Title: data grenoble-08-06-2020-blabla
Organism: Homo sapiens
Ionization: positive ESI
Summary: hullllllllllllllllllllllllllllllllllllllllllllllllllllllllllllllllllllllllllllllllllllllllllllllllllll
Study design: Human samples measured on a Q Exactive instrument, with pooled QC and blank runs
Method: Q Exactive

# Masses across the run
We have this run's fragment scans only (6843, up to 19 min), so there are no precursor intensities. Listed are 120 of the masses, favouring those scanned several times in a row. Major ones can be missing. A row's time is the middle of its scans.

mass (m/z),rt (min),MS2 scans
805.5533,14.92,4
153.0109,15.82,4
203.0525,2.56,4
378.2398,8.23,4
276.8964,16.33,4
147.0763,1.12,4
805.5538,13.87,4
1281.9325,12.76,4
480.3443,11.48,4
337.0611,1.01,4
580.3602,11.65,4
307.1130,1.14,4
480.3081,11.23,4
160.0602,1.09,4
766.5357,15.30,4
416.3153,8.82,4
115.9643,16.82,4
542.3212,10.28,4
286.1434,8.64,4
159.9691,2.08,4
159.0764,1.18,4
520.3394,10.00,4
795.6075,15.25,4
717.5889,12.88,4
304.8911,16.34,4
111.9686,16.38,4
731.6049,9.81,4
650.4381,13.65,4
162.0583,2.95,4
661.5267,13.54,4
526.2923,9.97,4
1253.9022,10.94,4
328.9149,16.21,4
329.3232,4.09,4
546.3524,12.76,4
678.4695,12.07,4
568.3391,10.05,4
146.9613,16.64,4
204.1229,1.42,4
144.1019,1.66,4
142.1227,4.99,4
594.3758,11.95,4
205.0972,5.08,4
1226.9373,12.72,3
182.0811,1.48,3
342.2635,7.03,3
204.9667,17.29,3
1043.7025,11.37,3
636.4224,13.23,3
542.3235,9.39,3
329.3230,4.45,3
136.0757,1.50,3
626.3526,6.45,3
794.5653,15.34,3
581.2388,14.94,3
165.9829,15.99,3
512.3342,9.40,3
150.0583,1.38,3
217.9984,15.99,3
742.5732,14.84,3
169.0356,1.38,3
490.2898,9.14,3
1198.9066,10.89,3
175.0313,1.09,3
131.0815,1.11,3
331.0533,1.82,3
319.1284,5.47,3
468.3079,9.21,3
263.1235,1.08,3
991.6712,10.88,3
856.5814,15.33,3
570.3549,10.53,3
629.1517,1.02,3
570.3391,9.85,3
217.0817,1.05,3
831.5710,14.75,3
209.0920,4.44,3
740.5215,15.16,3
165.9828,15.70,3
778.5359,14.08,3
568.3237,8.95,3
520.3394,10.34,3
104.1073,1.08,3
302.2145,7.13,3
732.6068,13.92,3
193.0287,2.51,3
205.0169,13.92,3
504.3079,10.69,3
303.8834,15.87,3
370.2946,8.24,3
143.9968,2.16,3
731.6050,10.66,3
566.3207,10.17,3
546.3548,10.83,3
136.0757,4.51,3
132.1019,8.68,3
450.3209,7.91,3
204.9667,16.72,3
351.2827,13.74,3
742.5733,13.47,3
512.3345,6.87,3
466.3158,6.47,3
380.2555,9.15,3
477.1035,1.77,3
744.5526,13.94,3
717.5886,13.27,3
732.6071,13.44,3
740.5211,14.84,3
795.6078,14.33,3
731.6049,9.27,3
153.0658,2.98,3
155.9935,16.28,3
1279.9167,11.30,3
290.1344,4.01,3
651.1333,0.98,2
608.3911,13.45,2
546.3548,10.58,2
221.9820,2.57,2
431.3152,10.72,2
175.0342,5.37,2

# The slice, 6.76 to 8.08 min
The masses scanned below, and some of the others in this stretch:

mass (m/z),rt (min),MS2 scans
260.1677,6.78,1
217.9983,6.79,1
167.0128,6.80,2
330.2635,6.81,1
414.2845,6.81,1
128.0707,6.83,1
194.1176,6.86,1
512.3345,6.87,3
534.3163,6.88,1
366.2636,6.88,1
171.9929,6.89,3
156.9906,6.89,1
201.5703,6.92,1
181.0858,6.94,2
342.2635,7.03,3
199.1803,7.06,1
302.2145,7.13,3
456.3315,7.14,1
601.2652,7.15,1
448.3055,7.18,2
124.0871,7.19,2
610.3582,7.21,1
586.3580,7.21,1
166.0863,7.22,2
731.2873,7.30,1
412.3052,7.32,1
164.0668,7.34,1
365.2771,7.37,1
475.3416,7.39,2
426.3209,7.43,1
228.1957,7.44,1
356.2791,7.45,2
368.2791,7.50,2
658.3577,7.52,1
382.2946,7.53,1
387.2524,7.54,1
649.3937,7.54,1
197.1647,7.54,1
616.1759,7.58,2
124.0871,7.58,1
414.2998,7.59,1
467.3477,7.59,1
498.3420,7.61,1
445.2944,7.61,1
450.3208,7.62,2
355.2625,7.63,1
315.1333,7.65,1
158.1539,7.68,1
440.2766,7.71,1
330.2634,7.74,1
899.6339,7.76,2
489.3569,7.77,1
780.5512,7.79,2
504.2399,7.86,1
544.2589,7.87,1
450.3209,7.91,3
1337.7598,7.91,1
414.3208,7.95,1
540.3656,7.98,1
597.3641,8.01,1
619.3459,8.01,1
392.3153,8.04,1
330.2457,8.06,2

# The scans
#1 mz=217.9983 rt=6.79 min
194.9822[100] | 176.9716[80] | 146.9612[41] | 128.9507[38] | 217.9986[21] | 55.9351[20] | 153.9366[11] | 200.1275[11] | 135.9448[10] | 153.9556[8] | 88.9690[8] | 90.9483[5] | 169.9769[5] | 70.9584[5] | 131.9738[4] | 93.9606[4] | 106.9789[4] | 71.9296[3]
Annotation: Likely inorganic or metal-containing ion. (p = 0.80)

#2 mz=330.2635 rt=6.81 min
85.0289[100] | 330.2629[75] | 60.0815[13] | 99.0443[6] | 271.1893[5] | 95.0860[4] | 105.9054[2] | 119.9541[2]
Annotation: Fragment formulas: 85.0289 C4H5O2+, 60.0815 C3H10N+. Ion C18H36NO4+, likely [M+H]+ of C18H35NO4; structure open. (p = 0.92) Class: Fatty Acyls.

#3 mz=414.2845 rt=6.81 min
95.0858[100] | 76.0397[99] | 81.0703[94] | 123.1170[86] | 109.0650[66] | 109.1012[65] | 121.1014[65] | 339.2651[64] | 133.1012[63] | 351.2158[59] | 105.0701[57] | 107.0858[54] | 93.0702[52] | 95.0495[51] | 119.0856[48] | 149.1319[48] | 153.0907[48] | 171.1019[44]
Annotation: Ion formula probably C22H40NO6+. (p = 0.80)

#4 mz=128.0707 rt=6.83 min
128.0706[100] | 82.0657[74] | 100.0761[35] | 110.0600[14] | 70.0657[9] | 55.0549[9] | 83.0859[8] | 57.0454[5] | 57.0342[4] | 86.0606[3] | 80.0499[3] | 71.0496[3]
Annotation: Level 3: related to the [M+H]+ ion of 4-Hydroxy-2,5-Dimethylfuran-3(2h)-One, CC1=C(O)C(=O)C(C)O1, with +HN -O (-0.9840 Da). Ion C6H10NO2+, neutral C6H9NO2. Treat the relationship as a lead only.

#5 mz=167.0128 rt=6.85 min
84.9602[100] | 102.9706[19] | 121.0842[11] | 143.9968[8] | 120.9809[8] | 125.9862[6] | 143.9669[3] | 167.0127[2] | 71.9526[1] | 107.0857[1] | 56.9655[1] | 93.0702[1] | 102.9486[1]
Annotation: Likely inorganic or metal-containing ion. (p = 0.80)

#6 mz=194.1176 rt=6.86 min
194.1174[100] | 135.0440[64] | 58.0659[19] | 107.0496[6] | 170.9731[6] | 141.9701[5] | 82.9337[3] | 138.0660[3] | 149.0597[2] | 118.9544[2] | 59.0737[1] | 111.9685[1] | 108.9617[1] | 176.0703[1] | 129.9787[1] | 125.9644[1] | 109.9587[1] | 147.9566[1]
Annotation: Ion formula probably C11H16NO2+. This spectrum alone may not be enough to confirm it. (p = 0.71).
Possible structures for C11H15NO2 [M+H]+ (probability): Butyl 4-aminobenzoate, CCCCOC(=O)c1ccc(N)cc1 (17%) | none of these (83%)

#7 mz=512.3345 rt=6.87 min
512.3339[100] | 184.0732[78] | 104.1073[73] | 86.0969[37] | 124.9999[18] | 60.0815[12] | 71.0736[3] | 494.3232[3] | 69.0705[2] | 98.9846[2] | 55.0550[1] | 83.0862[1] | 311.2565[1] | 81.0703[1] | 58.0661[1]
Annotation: Tentatively the lipid LPC 16:0;O (C24H50NO8P, [M+H]+). (p = 0.98)

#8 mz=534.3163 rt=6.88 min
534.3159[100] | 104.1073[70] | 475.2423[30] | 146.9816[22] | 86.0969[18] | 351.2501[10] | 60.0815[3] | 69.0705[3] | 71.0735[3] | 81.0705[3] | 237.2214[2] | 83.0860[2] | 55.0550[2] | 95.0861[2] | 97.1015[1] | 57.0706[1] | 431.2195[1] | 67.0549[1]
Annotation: Appears at about the same time as scan 7, and the two masses fit one molecule, C24H50NO8P, as [M+H]+ there and [M+Na]+ here. Assigned ions: 146.9816 C2H5NaO4P+, 104.1073 C5H14NO+. Tentatively the lipid LPC 16:0;O (C24H50NO8P, [M+Na]+). (p = 0.94)

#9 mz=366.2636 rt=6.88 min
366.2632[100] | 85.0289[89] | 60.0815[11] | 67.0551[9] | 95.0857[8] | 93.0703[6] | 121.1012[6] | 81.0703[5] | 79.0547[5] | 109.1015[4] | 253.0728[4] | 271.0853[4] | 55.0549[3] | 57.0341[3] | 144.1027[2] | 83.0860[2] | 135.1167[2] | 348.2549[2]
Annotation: Tentatively the lipid CAR 14:3 (C21H35NO4, [M+H]+). (p = 0.67)

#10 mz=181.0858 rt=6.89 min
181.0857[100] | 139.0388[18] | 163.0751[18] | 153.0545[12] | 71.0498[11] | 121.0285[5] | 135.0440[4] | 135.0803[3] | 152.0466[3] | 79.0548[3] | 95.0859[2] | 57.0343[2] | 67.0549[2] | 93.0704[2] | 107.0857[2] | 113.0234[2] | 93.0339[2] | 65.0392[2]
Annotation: Ion C10H13O3+, likely [M+H]+ of C10H12O3; structure open. (p = 0.81).
Possible structures for C10H12O3 [M+H]+ (probability): 1-(2,4-Dihydroxyphenyl)-1-butanone, CCCC(=O)c1ccc(O)cc1O (7%) | 4-hydroxy-6-[(E)-pent-1-enyl]pyran-2-one, CCCC=Cc1cc(O)cc(=O)o1 (5%) | none of these (88%)

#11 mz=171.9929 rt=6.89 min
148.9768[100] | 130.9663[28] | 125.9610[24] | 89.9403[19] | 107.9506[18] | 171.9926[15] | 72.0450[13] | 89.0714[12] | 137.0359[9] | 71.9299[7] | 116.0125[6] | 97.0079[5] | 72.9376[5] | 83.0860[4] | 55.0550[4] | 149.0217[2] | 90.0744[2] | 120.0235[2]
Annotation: Likely inorganic or metal-containing ion. (p = 0.80)

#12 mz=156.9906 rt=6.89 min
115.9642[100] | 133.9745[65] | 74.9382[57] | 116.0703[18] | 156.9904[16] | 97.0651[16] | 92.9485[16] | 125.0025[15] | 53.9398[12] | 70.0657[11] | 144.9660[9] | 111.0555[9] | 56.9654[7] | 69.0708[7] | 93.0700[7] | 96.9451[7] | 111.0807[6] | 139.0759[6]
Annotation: Likely inorganic or metal-containing ion. (p = 0.80)

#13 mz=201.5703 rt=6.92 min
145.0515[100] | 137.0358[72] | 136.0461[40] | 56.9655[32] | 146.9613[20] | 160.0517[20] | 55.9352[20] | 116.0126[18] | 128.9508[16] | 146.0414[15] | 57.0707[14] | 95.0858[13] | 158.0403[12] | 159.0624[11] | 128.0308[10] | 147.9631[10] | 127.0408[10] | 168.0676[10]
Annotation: Unknown.

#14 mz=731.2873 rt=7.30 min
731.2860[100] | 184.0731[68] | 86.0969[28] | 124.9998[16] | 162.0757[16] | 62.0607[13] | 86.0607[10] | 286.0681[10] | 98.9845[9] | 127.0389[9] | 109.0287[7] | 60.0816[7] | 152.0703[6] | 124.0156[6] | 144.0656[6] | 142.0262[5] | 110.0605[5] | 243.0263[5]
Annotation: By mass alone: 144.0656 C6H10NO3+, 127.0389 C6H7O3+, 109.0287 C6H5O2+, 86.0969 C5H12N+, 86.0607 C4H8NO+.

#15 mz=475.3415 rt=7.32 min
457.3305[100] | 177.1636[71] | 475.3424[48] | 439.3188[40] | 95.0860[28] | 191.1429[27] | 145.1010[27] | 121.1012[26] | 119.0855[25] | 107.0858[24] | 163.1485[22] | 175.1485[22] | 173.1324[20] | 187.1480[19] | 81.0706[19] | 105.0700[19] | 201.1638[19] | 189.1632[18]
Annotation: Ion C29H47O5+, likely [M+H]+ of C29H46O5; structure open. (p = 0.87)

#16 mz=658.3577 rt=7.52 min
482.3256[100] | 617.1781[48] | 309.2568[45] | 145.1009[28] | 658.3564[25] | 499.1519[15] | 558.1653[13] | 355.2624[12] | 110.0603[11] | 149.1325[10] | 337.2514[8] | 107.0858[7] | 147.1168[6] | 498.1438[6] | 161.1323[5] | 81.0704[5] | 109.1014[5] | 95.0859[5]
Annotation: By mass alone: 149.1325 C11H17+, 147.1168 C11H15+, 110.0603 C6H8NO+, 107.0858 C8H11+, 81.0704 C6H9+.

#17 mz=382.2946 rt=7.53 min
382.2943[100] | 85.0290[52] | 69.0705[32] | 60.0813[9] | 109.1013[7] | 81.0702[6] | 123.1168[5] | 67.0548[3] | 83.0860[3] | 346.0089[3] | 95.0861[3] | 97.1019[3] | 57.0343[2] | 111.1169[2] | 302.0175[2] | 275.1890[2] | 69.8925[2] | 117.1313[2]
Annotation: Assigned product ions: 85.0290 C4H5O2+, 69.0705 C5H9+, 60.0813 C3H10N+. CAR 15:2, C22H39NO4, [M+H]+; acylcarnitine by its class-specific fragments.

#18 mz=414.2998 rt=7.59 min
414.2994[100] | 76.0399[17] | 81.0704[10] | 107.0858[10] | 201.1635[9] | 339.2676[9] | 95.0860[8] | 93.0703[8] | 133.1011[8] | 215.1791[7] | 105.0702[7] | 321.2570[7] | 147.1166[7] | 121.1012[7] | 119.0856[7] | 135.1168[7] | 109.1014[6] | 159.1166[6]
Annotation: Fragments: 107.0858 C8H11+, 81.0704 C6H9+, 76.0399 C2H6NO2+. Ion formula C26H40NO3+; adduct and structure open. May be an in-source fragment. (p = 1.00)

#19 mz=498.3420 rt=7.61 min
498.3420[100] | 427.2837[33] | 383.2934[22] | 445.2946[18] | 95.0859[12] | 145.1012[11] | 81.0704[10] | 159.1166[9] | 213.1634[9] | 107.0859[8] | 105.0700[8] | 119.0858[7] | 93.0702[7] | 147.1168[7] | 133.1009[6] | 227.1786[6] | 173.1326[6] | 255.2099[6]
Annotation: Ion C27H48NO7+, likely [M+NH4]+ of C27H44O7; structure open. (p = 0.96). Class: Steroids and steroid derivatives.
Possible structures for C27H44O7 [M+NH4]+ (probability): CC(CCCC(C(=O)O)C(=O)O)C1CCC2C3C(O)CC4CC(O)CCC4(C)C3CC(O)C12C (in silico) (13%) | none of these (87%)

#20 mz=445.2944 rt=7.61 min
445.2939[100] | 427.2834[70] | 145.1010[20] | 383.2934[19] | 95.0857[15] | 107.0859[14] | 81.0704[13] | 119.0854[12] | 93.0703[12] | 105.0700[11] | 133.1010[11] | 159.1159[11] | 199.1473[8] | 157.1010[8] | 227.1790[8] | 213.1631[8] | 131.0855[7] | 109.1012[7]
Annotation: Elutes with scan 19, and together they fit one molecule, C27H44O7, as [M+NH4]+ there and [M+H-2H2O]+ here. That would make the ion C27H41O5+.

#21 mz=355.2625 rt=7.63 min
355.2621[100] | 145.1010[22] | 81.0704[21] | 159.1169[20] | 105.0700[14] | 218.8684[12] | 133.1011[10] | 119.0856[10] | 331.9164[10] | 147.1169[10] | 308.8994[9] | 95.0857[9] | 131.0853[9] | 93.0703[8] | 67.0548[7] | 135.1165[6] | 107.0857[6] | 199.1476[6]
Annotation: Ion formula C24H35O2+; adduct and structure open. (p = 1.00). Class: Steroids and steroid derivatives.
Possible structures for C24H38O4 [M+H-2H2O]+ (probability): Apocholic acid, CC(CCC(=O)O)C1CCC2=C3CCC4CC(O)CCC4(C)C3CC(O)C21C (22%) | CC(CCC(=O)O)C1CCC2C3C(O)CC4CCC=CC4(C)C3CC(O)C12C (11%) | none of these (67%)

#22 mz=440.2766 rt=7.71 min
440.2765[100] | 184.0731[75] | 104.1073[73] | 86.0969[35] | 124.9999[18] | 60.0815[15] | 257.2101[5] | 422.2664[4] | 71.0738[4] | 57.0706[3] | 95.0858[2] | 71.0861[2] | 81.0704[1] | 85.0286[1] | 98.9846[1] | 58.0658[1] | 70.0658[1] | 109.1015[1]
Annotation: Fragments: 184.0731 C5H15NO4P+, 104.1073 C5H14NO+, 86.0969 C5H12N+. Lipid: LPC 12:0 (C20H42NO7P, [M+H]+).

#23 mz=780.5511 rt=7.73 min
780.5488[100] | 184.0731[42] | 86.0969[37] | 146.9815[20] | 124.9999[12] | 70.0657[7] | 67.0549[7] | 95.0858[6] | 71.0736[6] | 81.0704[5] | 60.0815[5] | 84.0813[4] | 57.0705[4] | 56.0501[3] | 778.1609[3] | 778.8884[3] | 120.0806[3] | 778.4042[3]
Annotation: By mass alone: 95.0858 C7H11+, 86.0969 C5H12N+, 81.0704 C6H9+, 70.0657 C4H8N+, 67.0549 C5H7+.

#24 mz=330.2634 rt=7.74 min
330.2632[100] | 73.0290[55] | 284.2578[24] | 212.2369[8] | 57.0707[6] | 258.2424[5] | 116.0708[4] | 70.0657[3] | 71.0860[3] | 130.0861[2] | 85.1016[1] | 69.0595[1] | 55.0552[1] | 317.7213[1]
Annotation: Ion formula C18H36NO4+; adduct and structure open. (p = 0.96) Class: Carboxylic acids and derivatives.

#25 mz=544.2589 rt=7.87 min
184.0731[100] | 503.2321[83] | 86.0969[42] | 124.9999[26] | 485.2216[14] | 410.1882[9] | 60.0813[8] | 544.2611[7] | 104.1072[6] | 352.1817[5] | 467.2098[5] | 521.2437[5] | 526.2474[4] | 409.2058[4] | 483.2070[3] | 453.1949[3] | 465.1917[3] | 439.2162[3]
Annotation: By mass alone: 104.1072 C5H14NO+, 86.0969 C5H12N+, 60.0813 C3H10N+.

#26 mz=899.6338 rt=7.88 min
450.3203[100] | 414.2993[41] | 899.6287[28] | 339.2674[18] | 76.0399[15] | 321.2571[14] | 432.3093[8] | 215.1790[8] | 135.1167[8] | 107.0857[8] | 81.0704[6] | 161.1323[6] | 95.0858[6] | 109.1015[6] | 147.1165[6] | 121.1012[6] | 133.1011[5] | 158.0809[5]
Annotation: Fragment formulas: 135.1167 C10H15+, 107.0857 C8H11+, 76.0399 C2H6NO2+. Ion formula C52H87N2O10+; adduct and structure open. (p = 1.00) Class: Steroids and steroid derivatives.

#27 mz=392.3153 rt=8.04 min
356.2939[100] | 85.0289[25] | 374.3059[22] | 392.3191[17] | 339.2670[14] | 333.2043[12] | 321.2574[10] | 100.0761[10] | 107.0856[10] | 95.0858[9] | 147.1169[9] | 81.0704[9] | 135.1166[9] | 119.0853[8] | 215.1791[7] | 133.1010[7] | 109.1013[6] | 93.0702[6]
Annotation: Ion C24H42NO3+, likely [M+H]+ of C24H41NO3; structure open.

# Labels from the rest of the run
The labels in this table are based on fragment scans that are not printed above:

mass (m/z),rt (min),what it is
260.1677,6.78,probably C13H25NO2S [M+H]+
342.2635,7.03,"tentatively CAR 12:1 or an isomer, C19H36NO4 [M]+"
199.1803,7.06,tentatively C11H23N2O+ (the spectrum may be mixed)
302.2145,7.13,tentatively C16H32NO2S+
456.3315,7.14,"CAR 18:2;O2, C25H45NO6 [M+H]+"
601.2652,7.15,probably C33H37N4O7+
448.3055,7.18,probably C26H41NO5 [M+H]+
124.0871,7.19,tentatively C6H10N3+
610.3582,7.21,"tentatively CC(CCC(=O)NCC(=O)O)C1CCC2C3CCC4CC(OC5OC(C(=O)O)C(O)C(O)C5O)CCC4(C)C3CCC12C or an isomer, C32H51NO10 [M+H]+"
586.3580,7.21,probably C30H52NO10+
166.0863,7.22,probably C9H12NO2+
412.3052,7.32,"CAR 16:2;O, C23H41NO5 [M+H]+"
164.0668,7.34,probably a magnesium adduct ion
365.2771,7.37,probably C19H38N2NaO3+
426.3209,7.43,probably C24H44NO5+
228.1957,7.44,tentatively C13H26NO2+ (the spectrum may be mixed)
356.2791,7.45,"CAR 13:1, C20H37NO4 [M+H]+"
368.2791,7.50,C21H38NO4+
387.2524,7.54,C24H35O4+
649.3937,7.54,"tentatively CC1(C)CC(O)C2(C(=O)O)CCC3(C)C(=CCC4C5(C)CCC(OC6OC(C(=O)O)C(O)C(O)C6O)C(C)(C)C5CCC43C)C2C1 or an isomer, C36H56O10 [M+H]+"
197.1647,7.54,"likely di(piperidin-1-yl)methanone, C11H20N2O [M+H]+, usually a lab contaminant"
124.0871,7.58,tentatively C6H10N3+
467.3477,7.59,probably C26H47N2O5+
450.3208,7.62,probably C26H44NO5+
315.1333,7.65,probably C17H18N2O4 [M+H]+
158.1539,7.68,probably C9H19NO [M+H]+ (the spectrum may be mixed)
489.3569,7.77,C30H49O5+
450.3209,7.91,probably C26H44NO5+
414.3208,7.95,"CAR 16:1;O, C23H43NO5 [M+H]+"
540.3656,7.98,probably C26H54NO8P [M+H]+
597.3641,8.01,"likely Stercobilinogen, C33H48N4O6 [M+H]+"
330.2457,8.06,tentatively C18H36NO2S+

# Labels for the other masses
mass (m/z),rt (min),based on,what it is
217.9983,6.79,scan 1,probably an inorganic or metal-containing ion
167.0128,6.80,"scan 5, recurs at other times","probably an inorganic or metal-containing ion (perhaps background, or a peak's tail)"
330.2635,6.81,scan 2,probably C18H35NO4 [M+H]+
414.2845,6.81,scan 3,tentatively C22H40NO6+
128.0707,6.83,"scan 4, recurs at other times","probably C6H9NO2 [M+H]+ (perhaps background, or a peak's tail)"
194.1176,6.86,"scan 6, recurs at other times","tentatively C11H16NO2+ (perhaps background, or a peak's tail)"
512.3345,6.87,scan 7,"tentatively LPC 16:0;O, C24H50NO8P [M+H]+"
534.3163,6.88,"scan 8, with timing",probably [M+Na]+ of the molecule that gives 512.3345 (tentatively LPC 16:0;O)
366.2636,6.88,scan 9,"tentatively CAR 14:3, C21H35NO4 [M+H]+"
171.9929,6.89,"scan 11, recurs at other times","probably an inorganic or metal-containing ion (perhaps background, or a peak's tail)"
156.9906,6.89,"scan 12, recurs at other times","probably an inorganic or metal-containing ion (perhaps background, or a peak's tail)"
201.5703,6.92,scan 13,unassigned
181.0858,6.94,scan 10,probably C10H12O3 [M+H]+
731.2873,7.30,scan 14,unassigned
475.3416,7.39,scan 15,probably C29H46O5 [M+H]+
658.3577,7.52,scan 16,unassigned
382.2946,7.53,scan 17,"CAR 15:2, C22H39NO4 [M+H]+"
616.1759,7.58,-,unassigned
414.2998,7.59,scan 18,C26H40NO3+
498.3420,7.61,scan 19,probably C27H44O7 [M+NH4]+
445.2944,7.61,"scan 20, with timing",probably [M+H-2H2O]+ of the molecule that gives 498.3420 (C27H44O7)
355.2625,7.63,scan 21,C24H35O2+
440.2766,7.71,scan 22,"LPC 12:0, C20H42NO7P [M+H]+"
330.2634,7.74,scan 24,C18H36NO4+
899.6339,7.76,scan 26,C52H87N2O10+
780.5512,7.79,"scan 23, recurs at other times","unassigned (perhaps background, or a peak's tail)"
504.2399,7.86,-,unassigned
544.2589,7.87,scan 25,unassigned
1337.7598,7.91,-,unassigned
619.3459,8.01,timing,probably [M+Na]+ of the molecule that gives 597.3641 (likely Stercobilinogen)
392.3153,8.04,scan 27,probably C24H41NO3 [M+H]+

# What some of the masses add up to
- At 6.87 min, 2 masses probably come from one molecule, tentatively LPC 16:0;O (C24H50NO8P): 512.3345 [M+H]+ and 534.3163 [M+Na]+.
- At 7.61 min, 2 masses probably come from one molecule, C27H44O7: 498.3420 [M+NH4]+ and 445.2944 [M+H-2H2O]+.
- At 8.01 min, 2 masses probably come from one molecule, likely Stercobilinogen (C33H48N4O6): 597.3641 [M+H]+ and 619.3459 [M+Na]+.